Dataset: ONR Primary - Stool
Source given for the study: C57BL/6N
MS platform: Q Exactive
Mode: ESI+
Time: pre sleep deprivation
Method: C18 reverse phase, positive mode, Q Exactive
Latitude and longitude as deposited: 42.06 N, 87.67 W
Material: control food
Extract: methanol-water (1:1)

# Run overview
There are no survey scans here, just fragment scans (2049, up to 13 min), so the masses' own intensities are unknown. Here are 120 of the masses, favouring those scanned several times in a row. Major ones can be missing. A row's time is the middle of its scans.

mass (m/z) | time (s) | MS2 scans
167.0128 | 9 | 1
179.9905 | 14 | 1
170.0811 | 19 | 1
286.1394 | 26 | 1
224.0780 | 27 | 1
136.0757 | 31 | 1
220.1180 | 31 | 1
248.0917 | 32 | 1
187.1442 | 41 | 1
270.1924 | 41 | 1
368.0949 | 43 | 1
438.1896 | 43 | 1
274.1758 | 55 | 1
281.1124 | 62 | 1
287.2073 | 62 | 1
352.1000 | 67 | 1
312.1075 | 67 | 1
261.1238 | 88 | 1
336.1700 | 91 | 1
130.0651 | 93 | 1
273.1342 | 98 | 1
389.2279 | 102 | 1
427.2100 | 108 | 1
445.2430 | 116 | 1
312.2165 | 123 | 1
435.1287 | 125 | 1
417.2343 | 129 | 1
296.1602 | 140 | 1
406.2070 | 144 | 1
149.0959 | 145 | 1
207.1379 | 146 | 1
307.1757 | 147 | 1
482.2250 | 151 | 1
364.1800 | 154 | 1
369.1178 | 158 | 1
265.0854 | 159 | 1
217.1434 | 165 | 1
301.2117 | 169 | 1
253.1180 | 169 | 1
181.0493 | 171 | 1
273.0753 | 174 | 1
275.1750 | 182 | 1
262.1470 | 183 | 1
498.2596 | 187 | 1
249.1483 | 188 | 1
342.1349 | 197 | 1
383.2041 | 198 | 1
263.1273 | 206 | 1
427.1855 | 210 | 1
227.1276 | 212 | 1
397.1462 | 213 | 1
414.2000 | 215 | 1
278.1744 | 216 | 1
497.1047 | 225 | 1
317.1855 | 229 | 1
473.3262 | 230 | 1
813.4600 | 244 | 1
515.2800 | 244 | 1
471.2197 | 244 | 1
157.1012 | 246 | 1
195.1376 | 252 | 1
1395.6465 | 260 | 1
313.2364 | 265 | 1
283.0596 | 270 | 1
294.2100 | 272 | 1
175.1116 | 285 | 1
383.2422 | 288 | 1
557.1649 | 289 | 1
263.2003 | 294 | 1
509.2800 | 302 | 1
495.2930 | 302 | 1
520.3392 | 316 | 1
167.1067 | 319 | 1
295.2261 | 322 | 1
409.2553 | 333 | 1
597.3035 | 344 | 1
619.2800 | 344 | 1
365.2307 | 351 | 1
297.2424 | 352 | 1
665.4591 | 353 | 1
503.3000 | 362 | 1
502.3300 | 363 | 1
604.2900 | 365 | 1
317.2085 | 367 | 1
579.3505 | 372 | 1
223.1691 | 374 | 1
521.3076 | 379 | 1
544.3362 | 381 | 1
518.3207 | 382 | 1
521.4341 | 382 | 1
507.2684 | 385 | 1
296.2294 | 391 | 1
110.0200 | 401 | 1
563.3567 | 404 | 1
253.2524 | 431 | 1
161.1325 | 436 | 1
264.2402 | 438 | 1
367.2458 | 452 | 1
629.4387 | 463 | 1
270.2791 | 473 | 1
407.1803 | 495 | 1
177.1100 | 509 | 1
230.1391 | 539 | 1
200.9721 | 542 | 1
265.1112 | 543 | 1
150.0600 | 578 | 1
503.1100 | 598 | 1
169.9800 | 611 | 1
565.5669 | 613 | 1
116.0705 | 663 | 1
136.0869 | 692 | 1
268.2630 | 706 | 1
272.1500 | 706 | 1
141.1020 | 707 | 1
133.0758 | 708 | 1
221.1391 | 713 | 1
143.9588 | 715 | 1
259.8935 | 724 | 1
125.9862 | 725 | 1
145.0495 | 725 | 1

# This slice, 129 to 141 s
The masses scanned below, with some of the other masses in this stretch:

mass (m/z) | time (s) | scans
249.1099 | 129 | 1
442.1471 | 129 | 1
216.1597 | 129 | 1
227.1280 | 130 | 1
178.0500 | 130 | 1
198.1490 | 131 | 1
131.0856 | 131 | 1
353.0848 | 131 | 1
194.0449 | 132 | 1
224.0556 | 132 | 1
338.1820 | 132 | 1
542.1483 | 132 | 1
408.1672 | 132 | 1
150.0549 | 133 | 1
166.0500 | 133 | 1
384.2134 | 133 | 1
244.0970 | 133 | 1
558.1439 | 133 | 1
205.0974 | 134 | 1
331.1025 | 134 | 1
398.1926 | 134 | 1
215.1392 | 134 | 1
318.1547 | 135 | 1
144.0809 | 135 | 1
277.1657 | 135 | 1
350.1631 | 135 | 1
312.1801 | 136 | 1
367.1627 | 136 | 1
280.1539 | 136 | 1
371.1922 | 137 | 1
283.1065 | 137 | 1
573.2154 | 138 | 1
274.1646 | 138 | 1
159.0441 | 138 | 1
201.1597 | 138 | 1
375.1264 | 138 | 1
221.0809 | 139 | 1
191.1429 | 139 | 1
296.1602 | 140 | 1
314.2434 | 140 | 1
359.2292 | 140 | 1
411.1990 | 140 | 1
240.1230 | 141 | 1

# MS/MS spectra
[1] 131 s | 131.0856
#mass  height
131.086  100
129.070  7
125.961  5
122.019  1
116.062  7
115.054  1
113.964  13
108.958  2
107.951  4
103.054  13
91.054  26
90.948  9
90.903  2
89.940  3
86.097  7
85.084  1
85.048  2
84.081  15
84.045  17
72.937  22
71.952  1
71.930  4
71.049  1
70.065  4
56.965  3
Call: Precursor loses C2H4 to 103.054. Low-mass fragments fit 129.070 C10H9+, 103.054 C8H7+, 91.054 C7H7+. Commonly read as 91.054 (benzyl or tropylium), though other structures fit. Formula: undetermined. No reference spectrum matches.

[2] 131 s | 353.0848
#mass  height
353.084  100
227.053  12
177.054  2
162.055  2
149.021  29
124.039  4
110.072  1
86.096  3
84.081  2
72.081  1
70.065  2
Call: Fragment formulas: 227.053 C8H12NaO6+, 177.054 C10H9O3+, 149.021 C6H6NaO3+. Ion C14H18NaO9+, likely [M+Na]+ of C14H18O9; structure open.
Chance of each structure for C14H18O9 [M+Na]+:
- CC(=O)OCC1OC(Oc2c(C)occc2=O)C(O)C(O)C1O, p=0.49
- something else, p=0.51

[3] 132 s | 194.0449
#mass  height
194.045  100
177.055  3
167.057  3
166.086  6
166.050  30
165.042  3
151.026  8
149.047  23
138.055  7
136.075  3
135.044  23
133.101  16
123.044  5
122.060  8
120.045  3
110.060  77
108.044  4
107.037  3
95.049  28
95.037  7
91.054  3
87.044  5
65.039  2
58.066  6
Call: Precursor loses CO to 166.050. Fragment formulas: 166.050 C8H8NO3+, 110.060 C6H8NO+, 95.049 C6H7O+. The ion is C9H8NO4+.

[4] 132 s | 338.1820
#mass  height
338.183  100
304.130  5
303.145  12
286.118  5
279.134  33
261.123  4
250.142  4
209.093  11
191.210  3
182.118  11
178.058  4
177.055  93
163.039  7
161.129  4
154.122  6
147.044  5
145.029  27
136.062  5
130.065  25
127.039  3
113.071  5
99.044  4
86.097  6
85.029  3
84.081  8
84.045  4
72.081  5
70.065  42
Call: Precursor loses H2O + NH3 to 303.145. Low-mass fragments fit 154.122 C9H16NO+, 130.065 C9H8N+, 86.097 C5H12N+, 84.081 C5H10N+, 70.065 C4H8N+. Commonly read as 130.065 (indole methylene), 70.065 (proline immonium), though other structures fit. Formula candidates: C15H24N5O4+, score 0.40. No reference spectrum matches.

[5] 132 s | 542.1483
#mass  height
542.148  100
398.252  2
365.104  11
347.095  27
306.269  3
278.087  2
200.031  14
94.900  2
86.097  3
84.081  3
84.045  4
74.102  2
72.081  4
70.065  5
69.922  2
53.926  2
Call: Ion C21H29NNaO14+, likely [M+Na]+ of C21H29NO14; structure open. This scan alone may not settle the call.
Chance of each structure for C21H29NO14 [M+Na]+:
- COc1ccc2c(c1)OC(OC1OC(COC3OC(CO)C(O)C(O)C3O)C(O)C(O)C1O)C(=O)N2 (in silico), p=0.12
- O=C1C(COC2OC(COC3OC(CO)C(O)C(O)C3O)C(O)C(O)C2O)Oc2ccccc2N1O (in silico), p=0.03
- something else, p=0.85

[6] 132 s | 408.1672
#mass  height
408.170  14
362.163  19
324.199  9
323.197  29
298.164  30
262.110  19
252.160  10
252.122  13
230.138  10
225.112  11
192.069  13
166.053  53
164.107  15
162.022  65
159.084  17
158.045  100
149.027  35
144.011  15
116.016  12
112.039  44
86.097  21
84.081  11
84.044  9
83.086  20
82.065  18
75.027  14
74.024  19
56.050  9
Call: Precursor loses C6H10O4 to 262.110. Low-mass fragments fit 158.045 C6H8NO4+, 112.039 C5H6NO2+, 86.097 C5H12N+, 83.086 C6H11+, 74.024 C2H4NO2+. Commonly read as 86.097 (leucine or isoleucine immonium), though other structures fit. Formula candidates: C17H30NO8S+, score 0.21. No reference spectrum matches.

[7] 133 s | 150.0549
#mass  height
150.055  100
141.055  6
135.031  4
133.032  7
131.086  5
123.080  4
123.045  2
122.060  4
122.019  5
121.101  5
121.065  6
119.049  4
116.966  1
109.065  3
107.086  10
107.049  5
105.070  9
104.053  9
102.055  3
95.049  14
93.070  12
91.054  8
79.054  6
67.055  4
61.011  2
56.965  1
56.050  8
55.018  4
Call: Precursor loses HCN to 123.045, CO to 122.060, HNCO to 107.049. Ion C8H8NO2+, likely [M+H]+ of C8H7NO2; structure open.

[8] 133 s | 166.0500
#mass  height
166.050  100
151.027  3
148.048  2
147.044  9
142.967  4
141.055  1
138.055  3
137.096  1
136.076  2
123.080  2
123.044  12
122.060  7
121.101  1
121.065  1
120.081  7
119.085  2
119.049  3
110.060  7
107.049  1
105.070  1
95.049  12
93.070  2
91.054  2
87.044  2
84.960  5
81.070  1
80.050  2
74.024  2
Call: Precursor loses CO to 138.055, HNCO to 123.044, CO2 to 122.060, C3H2O3 to 80.050. Ion formula probably C8H8NO3+. Possibly formed in the source.

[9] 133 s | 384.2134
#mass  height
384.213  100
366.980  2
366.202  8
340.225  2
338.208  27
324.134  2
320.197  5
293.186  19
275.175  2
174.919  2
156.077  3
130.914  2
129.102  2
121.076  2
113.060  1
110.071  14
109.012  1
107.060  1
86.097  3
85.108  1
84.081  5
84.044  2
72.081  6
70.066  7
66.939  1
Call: Precursor loses CH2O2 to 338.208, CH2O2 + H2O to 320.197. Ion C18H30N3O6+, likely [M+H]+ of C18H29N3O6; structure open.
Chance of each structure for C18H29N3O6 [M+H]+:
- CCCNC(=O)C1OC1C(=O)NC(C(=O)N1CCCC1C(=O)O)C(C)CC, p=0.15
- something else, p=0.85

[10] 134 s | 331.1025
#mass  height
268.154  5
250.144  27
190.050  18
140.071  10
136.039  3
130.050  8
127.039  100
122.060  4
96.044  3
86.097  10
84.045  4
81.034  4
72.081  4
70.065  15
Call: Appears at about the same time as scan 2, and together they fit one molecule, C14H18O9, as [M+Na]+ there and [M+H]+ here. Without that clue: Low-mass fragments fit 140.071 C7H10NO2+, 130.050 C5H8NO3+, 127.039 C6H7O3+, 86.097 C5H12N+, 70.065 C4H8N+. Commonly read as 70.065 (proline immonium), though other structures fit. Formula: undetermined. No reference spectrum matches.

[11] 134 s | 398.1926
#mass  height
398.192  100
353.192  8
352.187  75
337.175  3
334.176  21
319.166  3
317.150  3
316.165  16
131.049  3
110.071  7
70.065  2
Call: Precursor loses CH2O2 to 352.187. Assigned ions: 352.187 C17H26N3O5+, 334.176 C17H24N3O4+. Ion formula probably C18H28N3O7+.

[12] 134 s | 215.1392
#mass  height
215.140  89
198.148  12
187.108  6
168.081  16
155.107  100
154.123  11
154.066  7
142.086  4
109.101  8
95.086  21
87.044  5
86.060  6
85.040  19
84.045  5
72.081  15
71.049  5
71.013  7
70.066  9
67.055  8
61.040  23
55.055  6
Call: Peaks explained: 155.107 C9H15O2+, 95.086 C7H11+. Tentatively Dethiobiotin, CC1NC(=O)NC1CCCCCC(=O)O (C10H18N2O3, [M+H]+).
Chance of each structure for C10H18N2O3 [M+H]+:
- Dethiobiotin, CC1NC(=O)NC1CCCCCC(=O)O, p=0.56
- something else, p=0.44

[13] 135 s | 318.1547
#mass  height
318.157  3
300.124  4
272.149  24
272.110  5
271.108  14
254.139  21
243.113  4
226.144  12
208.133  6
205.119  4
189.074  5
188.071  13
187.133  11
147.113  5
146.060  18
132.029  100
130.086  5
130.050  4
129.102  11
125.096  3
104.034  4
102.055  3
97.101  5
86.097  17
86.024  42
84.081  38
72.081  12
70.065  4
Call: Precursor loses CH2O2 to 272.149, CH2O2 + H2O to 254.139. Low-mass fragments fit 129.102 C6H13N2O+, 86.097 C5H12N+, 86.024 C3H4NO2+, 84.081 C5H10N+, 72.081 C4H10N+. Commonly read as 86.097 (leucine or isoleucine immonium), 84.081 (lysine or pipecolate immonium), though other structures fit. Formula: undetermined. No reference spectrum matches.

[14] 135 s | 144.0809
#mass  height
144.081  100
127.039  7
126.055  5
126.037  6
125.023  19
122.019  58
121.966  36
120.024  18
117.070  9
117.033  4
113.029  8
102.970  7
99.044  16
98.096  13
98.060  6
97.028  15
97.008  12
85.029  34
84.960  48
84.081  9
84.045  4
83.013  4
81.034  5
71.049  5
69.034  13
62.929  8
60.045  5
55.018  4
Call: Precursor loses HCN to 117.070. Ion formula probably C10H10N+. The call may need more than this one scan.

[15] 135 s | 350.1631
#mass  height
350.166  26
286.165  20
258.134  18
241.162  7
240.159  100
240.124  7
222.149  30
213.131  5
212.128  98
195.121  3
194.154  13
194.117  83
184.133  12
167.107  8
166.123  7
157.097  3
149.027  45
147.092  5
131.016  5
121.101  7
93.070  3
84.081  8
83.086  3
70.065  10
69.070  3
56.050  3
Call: Low-mass fragments fit 166.123 C10H16NO+, 121.101 C9H13+, 84.081 C5H10N+, 70.065 C4H8N+. Formula candidates: C15H28NO6S+, score 0.81. If right, neutral C15H27NO6S, [M+H]+. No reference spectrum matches.

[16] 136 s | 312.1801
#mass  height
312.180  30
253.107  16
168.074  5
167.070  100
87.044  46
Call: Precursor loses C3H9N to 253.107. Fragments: 253.107 C13H17O5+, 167.070 C9H11O3+, 87.044 C4H7O2+. Ion C16H26NO5+, likely [M]+ of C16H26NO5; structure open.

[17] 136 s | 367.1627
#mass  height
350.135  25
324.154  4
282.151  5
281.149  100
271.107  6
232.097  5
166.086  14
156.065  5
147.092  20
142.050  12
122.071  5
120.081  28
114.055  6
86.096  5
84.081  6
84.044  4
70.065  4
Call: Ion formula probably C16H23N4O6+. This scan alone may not settle the call.

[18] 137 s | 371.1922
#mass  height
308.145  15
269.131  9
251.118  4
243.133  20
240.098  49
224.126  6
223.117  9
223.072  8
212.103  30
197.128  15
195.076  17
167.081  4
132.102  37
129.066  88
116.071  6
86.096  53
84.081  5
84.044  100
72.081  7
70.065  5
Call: Assigned ions: 129.066 C5H9N2O2+, 84.044 C4H6NO+. Ion C16H27N4O6+, likely [M+H]+ of C16H26N4O6; structure open.
Chance of each structure for C16H26N4O6 [M+H]+:
- CC(C)CC(NC(=O)C(CCC(N)=O)NC(=O)C1CCC(=O)N1)C(=O)O (in silico), p=0.09
- CCC(C)C(NC(=O)C(CCC(N)=O)NC(=O)C1CCC(=O)N1)C(=O)O (in silico), p=0.03
- something else, p=0.88

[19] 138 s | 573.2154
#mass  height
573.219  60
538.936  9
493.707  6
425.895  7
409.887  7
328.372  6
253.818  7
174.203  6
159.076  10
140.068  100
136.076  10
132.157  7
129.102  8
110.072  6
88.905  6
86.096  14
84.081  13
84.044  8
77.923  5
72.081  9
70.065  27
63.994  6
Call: Low-mass fragments fit 159.076 C6H11N2O3+, 136.076 C8H10NO+, 86.096 C5H12N+, 84.081 C5H10N+, 70.065 C4H8N+. Commonly read as 70.065 (proline immonium), though other structures fit. Formula: undetermined. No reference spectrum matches.

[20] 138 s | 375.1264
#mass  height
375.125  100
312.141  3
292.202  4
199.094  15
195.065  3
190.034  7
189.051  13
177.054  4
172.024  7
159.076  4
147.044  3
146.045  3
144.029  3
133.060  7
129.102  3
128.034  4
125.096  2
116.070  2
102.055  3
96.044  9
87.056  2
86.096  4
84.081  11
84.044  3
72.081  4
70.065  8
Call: Precursor loses C6H8O6 to 199.094. Low-mass fragments fit 96.044 C5H6NO+, 86.096 C5H12N+, 84.081 C5H10N+, 72.081 C4H10N+, 70.065 C4H8N+. Commonly read as 86.096 (leucine or isoleucine immonium), 84.081 (lysine or pipecolate immonium), 70.065 (proline immonium), though other structures fit. Formula: undetermined. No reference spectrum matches.

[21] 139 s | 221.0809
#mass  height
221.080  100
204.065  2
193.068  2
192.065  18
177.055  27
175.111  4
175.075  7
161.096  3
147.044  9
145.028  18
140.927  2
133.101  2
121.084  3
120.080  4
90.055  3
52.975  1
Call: Precursor loses CH2O2 to 175.075. Low-mass fragments fit 133.101 C10H13+, 90.055 C3H8NO2+. Formula: undetermined. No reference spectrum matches.

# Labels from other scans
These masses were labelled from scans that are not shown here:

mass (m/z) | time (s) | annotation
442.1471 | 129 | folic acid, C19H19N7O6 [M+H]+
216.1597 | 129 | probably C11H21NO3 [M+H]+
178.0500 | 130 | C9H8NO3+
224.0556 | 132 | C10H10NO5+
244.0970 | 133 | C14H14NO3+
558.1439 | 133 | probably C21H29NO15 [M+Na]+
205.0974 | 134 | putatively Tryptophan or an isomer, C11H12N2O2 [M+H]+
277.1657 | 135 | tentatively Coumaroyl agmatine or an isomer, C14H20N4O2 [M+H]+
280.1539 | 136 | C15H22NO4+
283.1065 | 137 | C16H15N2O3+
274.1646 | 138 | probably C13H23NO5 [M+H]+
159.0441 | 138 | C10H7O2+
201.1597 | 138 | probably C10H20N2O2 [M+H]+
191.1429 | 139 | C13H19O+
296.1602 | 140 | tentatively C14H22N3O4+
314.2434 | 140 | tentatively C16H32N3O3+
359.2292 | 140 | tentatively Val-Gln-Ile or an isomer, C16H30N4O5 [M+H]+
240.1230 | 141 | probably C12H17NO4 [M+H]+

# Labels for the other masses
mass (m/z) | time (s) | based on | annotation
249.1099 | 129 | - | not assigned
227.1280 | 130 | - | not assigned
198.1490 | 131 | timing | probably [M+H-H2O]+ of the molecule that gives 216.1597 (C11H21NO3)
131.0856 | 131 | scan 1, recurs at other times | not assigned (perhaps background, or a peak's tail)
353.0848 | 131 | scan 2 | probably C14H18O9 [M+Na]+
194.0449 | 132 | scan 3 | C9H8NO4+
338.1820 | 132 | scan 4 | not assigned
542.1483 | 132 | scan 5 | probably C21H29NO14 [M+Na]+
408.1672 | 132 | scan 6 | not assigned
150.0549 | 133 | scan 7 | probably C8H7NO2 [M+H]+
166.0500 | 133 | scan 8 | tentatively C8H8NO3+
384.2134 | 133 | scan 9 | probably C18H29N3O6 [M+H]+
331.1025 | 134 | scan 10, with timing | probably [M+H]+ of the molecule that gives 353.0848 (C14H18O9)
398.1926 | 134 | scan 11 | tentatively C18H28N3O7+
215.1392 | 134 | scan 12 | tentatively Dethiobiotin, C10H18N2O3 [M+H]+
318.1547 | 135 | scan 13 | not assigned
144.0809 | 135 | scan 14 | tentatively C10H10N+
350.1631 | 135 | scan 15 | not assigned
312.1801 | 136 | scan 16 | probably C16H26NO5 [M]+
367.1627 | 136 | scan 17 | tentatively C16H23N4O6+
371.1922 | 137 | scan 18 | probably C16H26N4O6 [M+H]+
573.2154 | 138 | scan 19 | not assigned
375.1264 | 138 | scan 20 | not assigned
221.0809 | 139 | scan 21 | not assigned
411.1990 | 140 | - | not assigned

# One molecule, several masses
- At 129 s, 2 masses probably come from one molecule, C11H21NO3: 216.1597 [M+H]+ and 198.1490 [M+H-H2O]+.
- At 131 s, 2 masses probably come from one molecule, C14H18O9: 353.0848 [M+Na]+ and 331.1025 [M+H]+.